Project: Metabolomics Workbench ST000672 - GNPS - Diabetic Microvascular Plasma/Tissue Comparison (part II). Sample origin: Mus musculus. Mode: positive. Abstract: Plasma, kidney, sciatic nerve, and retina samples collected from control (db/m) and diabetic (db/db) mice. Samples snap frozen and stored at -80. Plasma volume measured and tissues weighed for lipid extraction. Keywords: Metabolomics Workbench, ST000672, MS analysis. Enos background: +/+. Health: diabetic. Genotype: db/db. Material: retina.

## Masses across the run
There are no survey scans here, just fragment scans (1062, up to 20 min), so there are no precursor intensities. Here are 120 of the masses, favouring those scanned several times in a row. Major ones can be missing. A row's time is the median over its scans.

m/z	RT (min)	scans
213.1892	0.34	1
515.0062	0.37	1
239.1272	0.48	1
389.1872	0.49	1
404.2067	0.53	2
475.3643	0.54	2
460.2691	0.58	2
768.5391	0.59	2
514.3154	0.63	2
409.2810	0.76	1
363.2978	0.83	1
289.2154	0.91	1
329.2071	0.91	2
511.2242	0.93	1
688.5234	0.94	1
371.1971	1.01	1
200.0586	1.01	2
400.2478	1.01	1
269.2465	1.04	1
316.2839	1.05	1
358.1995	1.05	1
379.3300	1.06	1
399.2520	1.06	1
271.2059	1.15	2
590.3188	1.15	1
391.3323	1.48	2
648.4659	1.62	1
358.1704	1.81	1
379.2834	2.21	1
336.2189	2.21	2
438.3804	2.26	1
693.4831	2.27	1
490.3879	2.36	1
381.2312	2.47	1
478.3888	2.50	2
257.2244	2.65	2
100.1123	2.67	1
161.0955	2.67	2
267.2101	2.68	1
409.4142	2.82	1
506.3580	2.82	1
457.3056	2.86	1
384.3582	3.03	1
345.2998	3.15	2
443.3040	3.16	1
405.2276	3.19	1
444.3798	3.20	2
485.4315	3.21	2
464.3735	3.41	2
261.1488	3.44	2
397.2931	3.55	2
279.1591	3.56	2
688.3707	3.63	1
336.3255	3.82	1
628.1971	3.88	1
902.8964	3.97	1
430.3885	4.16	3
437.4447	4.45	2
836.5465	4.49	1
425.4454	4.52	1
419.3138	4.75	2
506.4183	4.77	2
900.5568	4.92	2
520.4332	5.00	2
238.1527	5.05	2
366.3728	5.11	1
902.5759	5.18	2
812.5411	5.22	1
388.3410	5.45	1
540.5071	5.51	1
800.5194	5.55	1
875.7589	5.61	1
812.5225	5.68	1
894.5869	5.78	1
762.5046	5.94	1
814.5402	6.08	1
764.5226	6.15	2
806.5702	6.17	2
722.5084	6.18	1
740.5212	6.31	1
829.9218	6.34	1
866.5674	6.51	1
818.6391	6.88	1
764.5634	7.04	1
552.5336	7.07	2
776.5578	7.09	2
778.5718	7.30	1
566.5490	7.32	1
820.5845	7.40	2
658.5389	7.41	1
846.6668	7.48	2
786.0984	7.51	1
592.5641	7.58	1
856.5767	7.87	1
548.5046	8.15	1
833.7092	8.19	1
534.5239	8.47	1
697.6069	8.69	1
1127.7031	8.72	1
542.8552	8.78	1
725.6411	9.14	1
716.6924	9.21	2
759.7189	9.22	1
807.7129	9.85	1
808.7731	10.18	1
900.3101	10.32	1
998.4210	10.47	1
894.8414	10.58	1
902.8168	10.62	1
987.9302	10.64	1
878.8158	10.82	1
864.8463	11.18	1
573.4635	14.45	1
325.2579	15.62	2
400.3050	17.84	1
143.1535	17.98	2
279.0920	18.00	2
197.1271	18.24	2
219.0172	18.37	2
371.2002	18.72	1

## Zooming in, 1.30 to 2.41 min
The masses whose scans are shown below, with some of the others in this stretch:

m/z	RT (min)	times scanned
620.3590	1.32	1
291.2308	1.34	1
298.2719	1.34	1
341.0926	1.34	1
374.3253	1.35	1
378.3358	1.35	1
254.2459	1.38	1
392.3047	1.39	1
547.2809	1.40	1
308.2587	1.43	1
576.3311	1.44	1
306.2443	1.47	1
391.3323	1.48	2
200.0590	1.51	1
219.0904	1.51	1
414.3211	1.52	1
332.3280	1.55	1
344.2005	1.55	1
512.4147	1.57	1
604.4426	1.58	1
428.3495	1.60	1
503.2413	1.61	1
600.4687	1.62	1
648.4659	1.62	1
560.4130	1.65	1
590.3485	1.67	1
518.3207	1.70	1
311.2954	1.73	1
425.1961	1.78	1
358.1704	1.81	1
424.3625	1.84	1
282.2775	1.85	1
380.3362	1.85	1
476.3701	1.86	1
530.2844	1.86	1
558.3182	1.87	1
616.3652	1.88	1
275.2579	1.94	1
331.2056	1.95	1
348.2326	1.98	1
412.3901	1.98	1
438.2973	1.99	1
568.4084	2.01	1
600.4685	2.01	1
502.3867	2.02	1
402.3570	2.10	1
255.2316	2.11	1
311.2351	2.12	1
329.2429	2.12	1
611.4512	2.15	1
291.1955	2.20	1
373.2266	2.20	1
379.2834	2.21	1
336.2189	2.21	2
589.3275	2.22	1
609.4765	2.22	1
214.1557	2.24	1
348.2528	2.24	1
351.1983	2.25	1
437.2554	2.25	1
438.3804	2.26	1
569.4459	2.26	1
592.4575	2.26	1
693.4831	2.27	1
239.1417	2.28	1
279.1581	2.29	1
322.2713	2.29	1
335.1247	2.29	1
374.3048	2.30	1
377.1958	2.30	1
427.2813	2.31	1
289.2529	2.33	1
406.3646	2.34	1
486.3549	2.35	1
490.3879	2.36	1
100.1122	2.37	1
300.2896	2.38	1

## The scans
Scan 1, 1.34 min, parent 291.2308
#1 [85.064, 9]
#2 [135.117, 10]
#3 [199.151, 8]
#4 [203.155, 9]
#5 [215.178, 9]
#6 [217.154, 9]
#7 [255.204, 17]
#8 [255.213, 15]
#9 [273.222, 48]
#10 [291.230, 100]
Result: Ion formula C19H31O2+; adduct and structure open. Confidence 1.00.
Fragment ions: 85.064 = C5H9O+ | 135.117 = C10H15+ (loss of C9H16O2) | 215.178 = C16H23+ (loss of C3H8O2) | 273.222 = C19H29O+ (loss of H2O) | 291.230 = precursor
Ranked candidates for C19H30O2 [M+H]+: 0.28 androst-5-en-3beta,17beta-diol, CC12CCC(O)CC1=CCC1C2CCC2(C)C(O)CCC12 | 0.07 3-Hydroxyandrostan-16-one, CC12CCC3C(CCC4CC(O)CCC43C)C1CC(=O)C2 | 0.03 CC12CCC(=O)C1CCC1C2CCC2(C)C(O)CCC12C | 0.62 other

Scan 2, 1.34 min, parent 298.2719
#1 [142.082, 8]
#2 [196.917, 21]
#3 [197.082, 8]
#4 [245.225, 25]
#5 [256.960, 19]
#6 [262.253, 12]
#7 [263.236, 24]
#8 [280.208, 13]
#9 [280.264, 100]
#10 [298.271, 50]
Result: Ion formula C18H36NO2+; adduct and structure open. Confidence 0.93.
Fragment ions: 245.225 = C18H29+ (loss of 2 H2O + NH3) | 262.253 = C18H32N+ (loss of 2 H2O) | 263.236 = C18H31O+ (loss of H2O + NH3) | 280.264 = C18H34NO+ (loss of H2O) | 298.271 = precursor

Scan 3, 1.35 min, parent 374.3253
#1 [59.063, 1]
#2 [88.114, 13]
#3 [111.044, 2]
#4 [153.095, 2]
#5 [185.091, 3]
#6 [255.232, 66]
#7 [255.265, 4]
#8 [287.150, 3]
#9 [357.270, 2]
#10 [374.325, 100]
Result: Candidate ion formulas, none certain: C21H44NO4+ 0.20. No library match.

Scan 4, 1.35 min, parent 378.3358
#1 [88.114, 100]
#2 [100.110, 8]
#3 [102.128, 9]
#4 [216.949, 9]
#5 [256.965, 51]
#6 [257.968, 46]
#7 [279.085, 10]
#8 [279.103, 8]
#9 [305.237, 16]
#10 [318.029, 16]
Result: Low-mass fragments fit 102.128 C6H16N+. No confident formula. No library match.

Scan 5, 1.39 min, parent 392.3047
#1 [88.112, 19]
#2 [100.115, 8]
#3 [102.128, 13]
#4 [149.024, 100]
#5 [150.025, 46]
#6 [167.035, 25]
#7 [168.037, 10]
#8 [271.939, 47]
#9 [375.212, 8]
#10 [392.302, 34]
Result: Low-mass fragments fit 102.128 C6H16N+, 88.112 C5H14N+. No confident formula. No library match.

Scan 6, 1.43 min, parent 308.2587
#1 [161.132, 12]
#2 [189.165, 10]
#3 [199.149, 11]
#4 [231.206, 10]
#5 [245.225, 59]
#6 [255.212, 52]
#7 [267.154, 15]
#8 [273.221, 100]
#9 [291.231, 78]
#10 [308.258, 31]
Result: Ion formula C19H34NO2+; adduct and structure open. Confidence 1.00.
Fragment ions: 161.132 = C12H17+ (loss of C7H17NO2) | 189.165 = C14H21+ (loss of C5H13NO2) | 245.225 = C18H29+ (loss of CH5NO2) | 255.212 = C19H27+ (loss of 2 H2O + NH3) | 273.221 = C19H29O+ (loss of H2O + NH3) | 291.231 = C19H31O2+ (loss of NH3) | 308.258 = precursor

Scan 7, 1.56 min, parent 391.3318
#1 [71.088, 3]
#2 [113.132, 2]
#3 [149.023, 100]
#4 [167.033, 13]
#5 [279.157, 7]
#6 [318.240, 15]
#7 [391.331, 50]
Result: Best ion formula, uncertain: C29H43+. This spectrum alone may not be enough to confirm it. Much of the strong signal is not assigned to this ion.

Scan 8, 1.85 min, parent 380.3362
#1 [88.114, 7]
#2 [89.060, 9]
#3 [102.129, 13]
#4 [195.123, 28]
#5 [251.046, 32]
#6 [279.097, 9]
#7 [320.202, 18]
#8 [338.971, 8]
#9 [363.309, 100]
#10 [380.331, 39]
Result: [M+NH4]+ of C20H42O5; probably 3,6,9,12-Tetraoxatetracosan-1-ol, CCCCCCCCCCCCOCCOCCOCCOCCO or a near isomer. Confidence 0.77. Likely class: Organooxygen compounds.
Fragment ions: 195.123 = C8H19O5+ (loss of C12H27N) | 363.309 = C20H43O5+ (loss of NH3)

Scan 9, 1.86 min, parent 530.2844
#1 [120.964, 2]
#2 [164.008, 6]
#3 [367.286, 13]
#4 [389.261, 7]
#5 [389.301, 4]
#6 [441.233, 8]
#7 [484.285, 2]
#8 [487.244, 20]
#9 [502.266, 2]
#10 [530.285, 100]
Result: Ion C24H46NNaO8P+, likely [M+Na]+ of C24H46NO8P; structure open. Confidence 0.93.
Fragment ions: 164.008 = C2H8NNaO4P+ | 367.286 = C22H39O4+ (loss of C2H7NNaO4P) | 389.301 = C23H42NaO3+ (loss of CH4NO5P) | 487.244 = C22H41NaO8P+ (loss of C2H5N) | 530.285 = precursor
Ranked candidates for C24H46NO8P [M+Na]+: 0.07 CCCCCCCCC=CCCCCCCCC(=O)OCC(COP(=O)(O)OCCN)OC=O (in silico) | 0.05 CCCCCCCCC=CCCCCCCCC(=O)OC(COC=O)COP(=O)(O)OCCN (in silico) | 0.88 other

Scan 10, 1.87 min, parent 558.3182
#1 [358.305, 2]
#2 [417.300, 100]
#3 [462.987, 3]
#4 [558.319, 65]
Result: Best ion formula, uncertain: C28H49NO8P+. Confidence 0.68. Likely class: Glycerophospholipids.
Fragment ions: 417.300 = C26H41O4+ (loss of C2H8NO4P) | 558.319 = precursor

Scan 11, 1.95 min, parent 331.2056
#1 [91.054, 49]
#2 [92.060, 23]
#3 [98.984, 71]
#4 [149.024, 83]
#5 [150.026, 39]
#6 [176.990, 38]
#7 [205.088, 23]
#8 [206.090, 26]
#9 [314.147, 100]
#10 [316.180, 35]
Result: Low-mass fragments fit 91.054 C7H7+. Often a marker: 91.054 (benzyl or tropylium); isomers are possible. No confident formula. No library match.

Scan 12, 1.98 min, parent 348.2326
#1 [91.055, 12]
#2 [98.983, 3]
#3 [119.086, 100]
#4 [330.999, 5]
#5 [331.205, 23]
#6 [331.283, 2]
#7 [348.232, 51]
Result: Ion C24H30NO+, likely [M+NH4]+ of C24H26O; structure open. Confidence 0.90.
Fragment ions: 91.055 = C7H7+ | 119.086 = C9H11+ | 331.205 = C24H27O+ (loss of NH3) | 348.232 = precursor
Ranked candidates for C24H26O [M+NH4]+: 0.18 2,4-Bis(1-methyl-1-phenylethyl)phenol, CC(C)(c1ccccc1)c1ccc(O)c(C(C)(C)c2ccccc2)c1 | 0.03 3,5-bis(2-phenylpropan-2-yl)phenol, CC(C)(c1ccccc1)c1cc(O)cc(C(C)(C)c2ccccc2)c1 | 0.79 other

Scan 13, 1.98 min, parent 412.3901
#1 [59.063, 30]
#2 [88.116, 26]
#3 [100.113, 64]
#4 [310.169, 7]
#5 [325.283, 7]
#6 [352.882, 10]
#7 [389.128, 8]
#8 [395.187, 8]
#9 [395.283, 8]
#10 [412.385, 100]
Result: Low-mass fragments fit 100.113 C6H14N+. No confident formula. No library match.

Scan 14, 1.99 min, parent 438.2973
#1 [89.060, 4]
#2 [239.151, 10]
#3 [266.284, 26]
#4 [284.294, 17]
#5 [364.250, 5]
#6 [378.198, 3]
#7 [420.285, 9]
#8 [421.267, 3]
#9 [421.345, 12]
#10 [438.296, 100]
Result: Probably LPE O-16:1, C21H44NO6P, as [M+H]+. Confidence 0.73.
Fragment ions: 239.151 = C13H21NO3+• | 266.284 = C18H36N+ (loss of C3H9O6P) | 284.294 = C18H38NO+ (loss of C3H7O5P) | 420.285 = C21H43NO5P+ (loss of H2O) | 438.296 = precursor

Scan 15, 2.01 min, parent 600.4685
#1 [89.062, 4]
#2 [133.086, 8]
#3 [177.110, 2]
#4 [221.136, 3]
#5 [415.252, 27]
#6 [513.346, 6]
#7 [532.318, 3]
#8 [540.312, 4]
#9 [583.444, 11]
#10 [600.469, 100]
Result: Best ion formula, uncertain: C30H66NO10+. This spectrum alone may not be enough to confirm it. Confidence 0.57.
Fragment ions: 133.086 = C6H13O3+ | 415.252 = C18H39O10+ (loss of C12H27N) | 583.444 = C30H63O10+ (loss of NH3) | 600.469 = precursor
Ranked candidates for C30H62O10 [M+NH4]+: 0.41 Polidocanol, CCCCCCCCCCCCOCCOCCOCCOCCOCCOCCOCCOCCOCCO | 0.59 other

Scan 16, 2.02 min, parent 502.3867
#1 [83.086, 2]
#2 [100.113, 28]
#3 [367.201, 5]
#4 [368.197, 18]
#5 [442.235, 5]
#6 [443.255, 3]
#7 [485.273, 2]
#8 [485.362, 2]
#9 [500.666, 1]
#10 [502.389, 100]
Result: Low-mass fragments fit 100.113 C6H14N+, 83.086 C6H11+. No confident formula. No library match.

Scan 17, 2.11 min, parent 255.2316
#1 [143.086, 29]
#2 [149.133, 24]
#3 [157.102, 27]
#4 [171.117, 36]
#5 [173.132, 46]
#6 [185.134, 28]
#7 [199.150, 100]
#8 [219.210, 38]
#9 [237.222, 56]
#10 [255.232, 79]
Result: Ion formula C16H31O2+; adduct and structure open.

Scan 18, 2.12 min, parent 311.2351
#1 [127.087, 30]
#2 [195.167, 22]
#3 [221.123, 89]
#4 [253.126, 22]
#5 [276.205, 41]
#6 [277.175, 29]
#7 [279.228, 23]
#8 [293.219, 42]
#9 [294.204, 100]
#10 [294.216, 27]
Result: Low-mass fragments fit 127.087 C6H11N2O+. No confident formula. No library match.

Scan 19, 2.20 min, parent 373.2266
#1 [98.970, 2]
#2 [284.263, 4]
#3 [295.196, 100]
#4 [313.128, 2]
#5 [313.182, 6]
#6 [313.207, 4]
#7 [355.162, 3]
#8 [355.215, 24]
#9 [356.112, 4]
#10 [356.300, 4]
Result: Precursor loses H2O to 355.215. Candidate ion formulas, none certain: C17H33N4O3S+ 0.09. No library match.

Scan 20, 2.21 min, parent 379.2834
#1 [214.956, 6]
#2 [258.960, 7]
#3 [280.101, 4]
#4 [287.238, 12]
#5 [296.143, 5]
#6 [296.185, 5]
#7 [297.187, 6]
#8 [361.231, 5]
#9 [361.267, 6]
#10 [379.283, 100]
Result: No confident formula. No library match.

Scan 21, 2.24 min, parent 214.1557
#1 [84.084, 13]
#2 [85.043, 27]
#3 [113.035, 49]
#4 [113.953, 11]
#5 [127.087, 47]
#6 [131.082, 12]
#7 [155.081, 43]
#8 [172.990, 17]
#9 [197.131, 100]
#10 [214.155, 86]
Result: Best ion formula, uncertain: C10H20N3O2+. A better scan would help confirm this.

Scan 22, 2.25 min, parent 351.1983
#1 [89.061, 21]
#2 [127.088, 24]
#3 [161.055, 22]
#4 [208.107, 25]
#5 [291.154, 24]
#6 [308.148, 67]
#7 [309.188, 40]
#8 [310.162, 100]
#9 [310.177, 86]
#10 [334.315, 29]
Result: Precursor loses C2H2O to 309.188. Low-mass fragments fit 89.061 C4H9O2+. Often a marker: 89.061 (polyethylene glycol unit); isomers are possible. No confident formula. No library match.

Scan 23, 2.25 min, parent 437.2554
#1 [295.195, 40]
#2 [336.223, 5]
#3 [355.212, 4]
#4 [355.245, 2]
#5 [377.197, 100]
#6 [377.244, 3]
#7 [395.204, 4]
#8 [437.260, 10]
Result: Best ion formula, uncertain: C25H33N4O3+. Confidence 0.62.
Fragment ions: 295.195 = C20H25NO+• | 377.197 = C22H25N4O2+ (loss of C3H8O) | 437.260 = precursor

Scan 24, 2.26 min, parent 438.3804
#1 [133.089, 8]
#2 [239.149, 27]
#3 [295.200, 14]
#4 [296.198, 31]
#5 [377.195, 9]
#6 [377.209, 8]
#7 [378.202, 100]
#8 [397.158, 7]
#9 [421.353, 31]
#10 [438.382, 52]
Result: Ion C23H52NO6+, likely [M+NH4]+ of C23H48O6; structure open.

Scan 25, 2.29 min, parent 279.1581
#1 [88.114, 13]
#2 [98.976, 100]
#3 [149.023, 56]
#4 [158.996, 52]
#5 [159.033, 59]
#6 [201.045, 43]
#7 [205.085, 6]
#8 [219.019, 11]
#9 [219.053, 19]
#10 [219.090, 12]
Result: Reads as calcium adduct ion (CaC10H27N2O4+). Confidence 0.73.

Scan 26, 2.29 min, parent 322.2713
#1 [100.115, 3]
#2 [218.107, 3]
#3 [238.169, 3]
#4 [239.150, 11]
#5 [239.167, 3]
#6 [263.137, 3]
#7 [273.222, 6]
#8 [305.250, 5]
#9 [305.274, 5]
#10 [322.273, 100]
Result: Ion formula C18H37NNaO2+; adduct and structure open. This ion alone may not settle the call.

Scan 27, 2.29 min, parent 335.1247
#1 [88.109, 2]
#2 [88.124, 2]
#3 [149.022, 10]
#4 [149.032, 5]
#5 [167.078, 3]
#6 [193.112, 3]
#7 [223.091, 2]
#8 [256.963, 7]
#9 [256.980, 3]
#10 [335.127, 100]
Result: Ion formula C19H20NaO4+; adduct and structure open. This ion alone may not settle the call.

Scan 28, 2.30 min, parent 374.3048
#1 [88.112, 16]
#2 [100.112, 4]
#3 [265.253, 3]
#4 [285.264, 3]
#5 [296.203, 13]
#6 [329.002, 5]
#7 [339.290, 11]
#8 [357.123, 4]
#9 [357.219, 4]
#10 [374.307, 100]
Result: Best ion formula, uncertain: C24H40NO2+. A better scan would help confirm this. Confidence 0.87.
Fragment ions: 88.112 = C5H14N+ | 100.112 = C6H14N+ | 265.253 = C18H33O+ (loss of C6H7NO) | 339.290 = C24H37N+• | 374.307 = precursor

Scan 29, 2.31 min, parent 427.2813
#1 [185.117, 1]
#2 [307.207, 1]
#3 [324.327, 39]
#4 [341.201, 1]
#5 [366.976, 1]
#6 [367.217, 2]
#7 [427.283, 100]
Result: Ion formula C25H40NaO4+; adduct and structure open. This ion alone may not settle the call.

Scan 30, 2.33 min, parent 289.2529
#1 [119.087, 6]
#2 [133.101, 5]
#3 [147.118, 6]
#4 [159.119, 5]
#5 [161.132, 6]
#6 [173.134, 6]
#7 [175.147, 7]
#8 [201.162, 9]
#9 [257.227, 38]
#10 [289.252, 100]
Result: Precursor loses CH4O to 257.227. Candidate ion formulas, none certain: C20H33O+ 0.66. If C20H33O+: fragments: 257.227 C19H29+, 175.147 C13H19+, 161.132 C12H17+, 147.118 C11H15+, 133.101 C10H13+. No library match.

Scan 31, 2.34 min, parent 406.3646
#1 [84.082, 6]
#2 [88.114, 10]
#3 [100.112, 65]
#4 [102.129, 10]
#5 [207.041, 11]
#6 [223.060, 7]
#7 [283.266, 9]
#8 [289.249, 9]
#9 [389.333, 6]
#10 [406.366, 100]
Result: Low-mass fragments fit 102.129 C6H16N+, 100.112 C6H14N+, 84.082 C5H10N+. No confident formula. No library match.

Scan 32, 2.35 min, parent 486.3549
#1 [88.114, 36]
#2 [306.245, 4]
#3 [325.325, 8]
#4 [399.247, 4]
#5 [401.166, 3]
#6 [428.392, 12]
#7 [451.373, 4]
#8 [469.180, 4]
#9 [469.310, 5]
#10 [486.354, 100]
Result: Best ion formula, uncertain: C28H49NNaO4+. This ion alone may not settle the call.

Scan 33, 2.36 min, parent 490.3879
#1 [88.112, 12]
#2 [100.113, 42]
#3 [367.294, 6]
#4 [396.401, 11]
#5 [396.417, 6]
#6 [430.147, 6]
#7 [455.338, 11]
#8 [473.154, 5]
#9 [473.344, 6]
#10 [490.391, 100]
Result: Best ion formula, uncertain: C30H52NO4+.

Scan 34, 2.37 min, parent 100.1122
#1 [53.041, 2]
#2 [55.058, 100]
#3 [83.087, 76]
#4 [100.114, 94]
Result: Best ion formula, uncertain: C6H14N+. A better scan would help confirm this.

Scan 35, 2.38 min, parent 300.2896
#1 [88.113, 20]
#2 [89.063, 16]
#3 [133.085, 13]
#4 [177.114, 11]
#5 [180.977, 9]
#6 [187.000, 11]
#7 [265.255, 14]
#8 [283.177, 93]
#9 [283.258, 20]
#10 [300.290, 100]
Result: Ion formula C18H38NO2+; adduct and structure open. A better scan would help confirm this.

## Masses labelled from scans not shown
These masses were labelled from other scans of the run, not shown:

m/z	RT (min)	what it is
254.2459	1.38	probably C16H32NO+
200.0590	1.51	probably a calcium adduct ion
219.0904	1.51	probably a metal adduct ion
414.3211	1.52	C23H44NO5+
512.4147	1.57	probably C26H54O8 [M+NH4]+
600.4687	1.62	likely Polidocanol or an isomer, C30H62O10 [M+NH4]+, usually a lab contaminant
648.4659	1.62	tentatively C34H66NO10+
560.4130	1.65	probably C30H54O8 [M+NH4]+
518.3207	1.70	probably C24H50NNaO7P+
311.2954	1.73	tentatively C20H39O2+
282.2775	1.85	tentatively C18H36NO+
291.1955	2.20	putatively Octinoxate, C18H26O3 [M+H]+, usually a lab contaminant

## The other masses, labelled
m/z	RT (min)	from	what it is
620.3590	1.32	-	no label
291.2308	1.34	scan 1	C19H31O2+
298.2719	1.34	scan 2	C18H36NO2+
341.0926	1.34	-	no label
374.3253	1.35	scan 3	no label
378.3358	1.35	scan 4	no label
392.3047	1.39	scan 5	no label
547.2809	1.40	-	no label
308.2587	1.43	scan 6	C19H34NO2+
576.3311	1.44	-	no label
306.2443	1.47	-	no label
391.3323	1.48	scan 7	tentatively C29H43+ (the spectrum may be mixed)
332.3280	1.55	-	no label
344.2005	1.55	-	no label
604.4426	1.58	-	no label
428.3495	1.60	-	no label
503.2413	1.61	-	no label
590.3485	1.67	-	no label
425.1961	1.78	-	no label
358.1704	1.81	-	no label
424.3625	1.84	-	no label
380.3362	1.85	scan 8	likely 3,6,9,12-Tetraoxatetracosan-1-ol or an isomer, C20H42O5 [M+NH4]+, usually a lab contaminant
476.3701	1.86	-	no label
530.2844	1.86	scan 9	probably C24H46NO8P [M+Na]+
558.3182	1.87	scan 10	tentatively C28H49NO8P+
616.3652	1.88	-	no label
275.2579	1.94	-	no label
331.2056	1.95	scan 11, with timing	probably [M+H]+ of the molecule that gives 348.2326 (C24H26O)
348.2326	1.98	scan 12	probably C24H26O [M+NH4]+
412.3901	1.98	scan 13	no label
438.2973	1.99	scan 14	likely LPE O-16:1, C21H44NO6P [M+H]+
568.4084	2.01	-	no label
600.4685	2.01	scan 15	tentatively C30H66NO10+
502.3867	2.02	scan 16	no label
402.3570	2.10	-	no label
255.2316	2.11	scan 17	probably C16H31O2+
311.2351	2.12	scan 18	no label
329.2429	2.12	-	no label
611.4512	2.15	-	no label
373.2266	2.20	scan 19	no label
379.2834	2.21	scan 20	no label
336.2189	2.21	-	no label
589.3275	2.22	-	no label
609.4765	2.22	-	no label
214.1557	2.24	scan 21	tentatively C10H20N3O2+
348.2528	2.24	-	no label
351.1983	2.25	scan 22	no label
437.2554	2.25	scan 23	tentatively C25H33N4O3+
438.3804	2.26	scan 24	probably C23H48O6 [M+NH4]+
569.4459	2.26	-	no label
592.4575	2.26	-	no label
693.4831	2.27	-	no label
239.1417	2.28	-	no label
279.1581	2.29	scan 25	probably a calcium adduct ion
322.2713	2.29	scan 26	probably C18H37NNaO2+
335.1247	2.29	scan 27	probably C19H20NaO4+
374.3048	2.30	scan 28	tentatively C24H40NO2+
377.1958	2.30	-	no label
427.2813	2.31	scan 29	probably C25H40NaO4+
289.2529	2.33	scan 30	no label
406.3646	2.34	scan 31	no label
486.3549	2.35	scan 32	tentatively C28H49NNaO4+
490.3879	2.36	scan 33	tentatively C30H52NO4+
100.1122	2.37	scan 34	tentatively C6H14N+
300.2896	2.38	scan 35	probably C18H38NO2+

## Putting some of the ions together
- At 1.98 min, 2 masses probably come from one molecule, C24H26O: 348.2326 [M+NH4]+ and 331.2056 [M+H]+.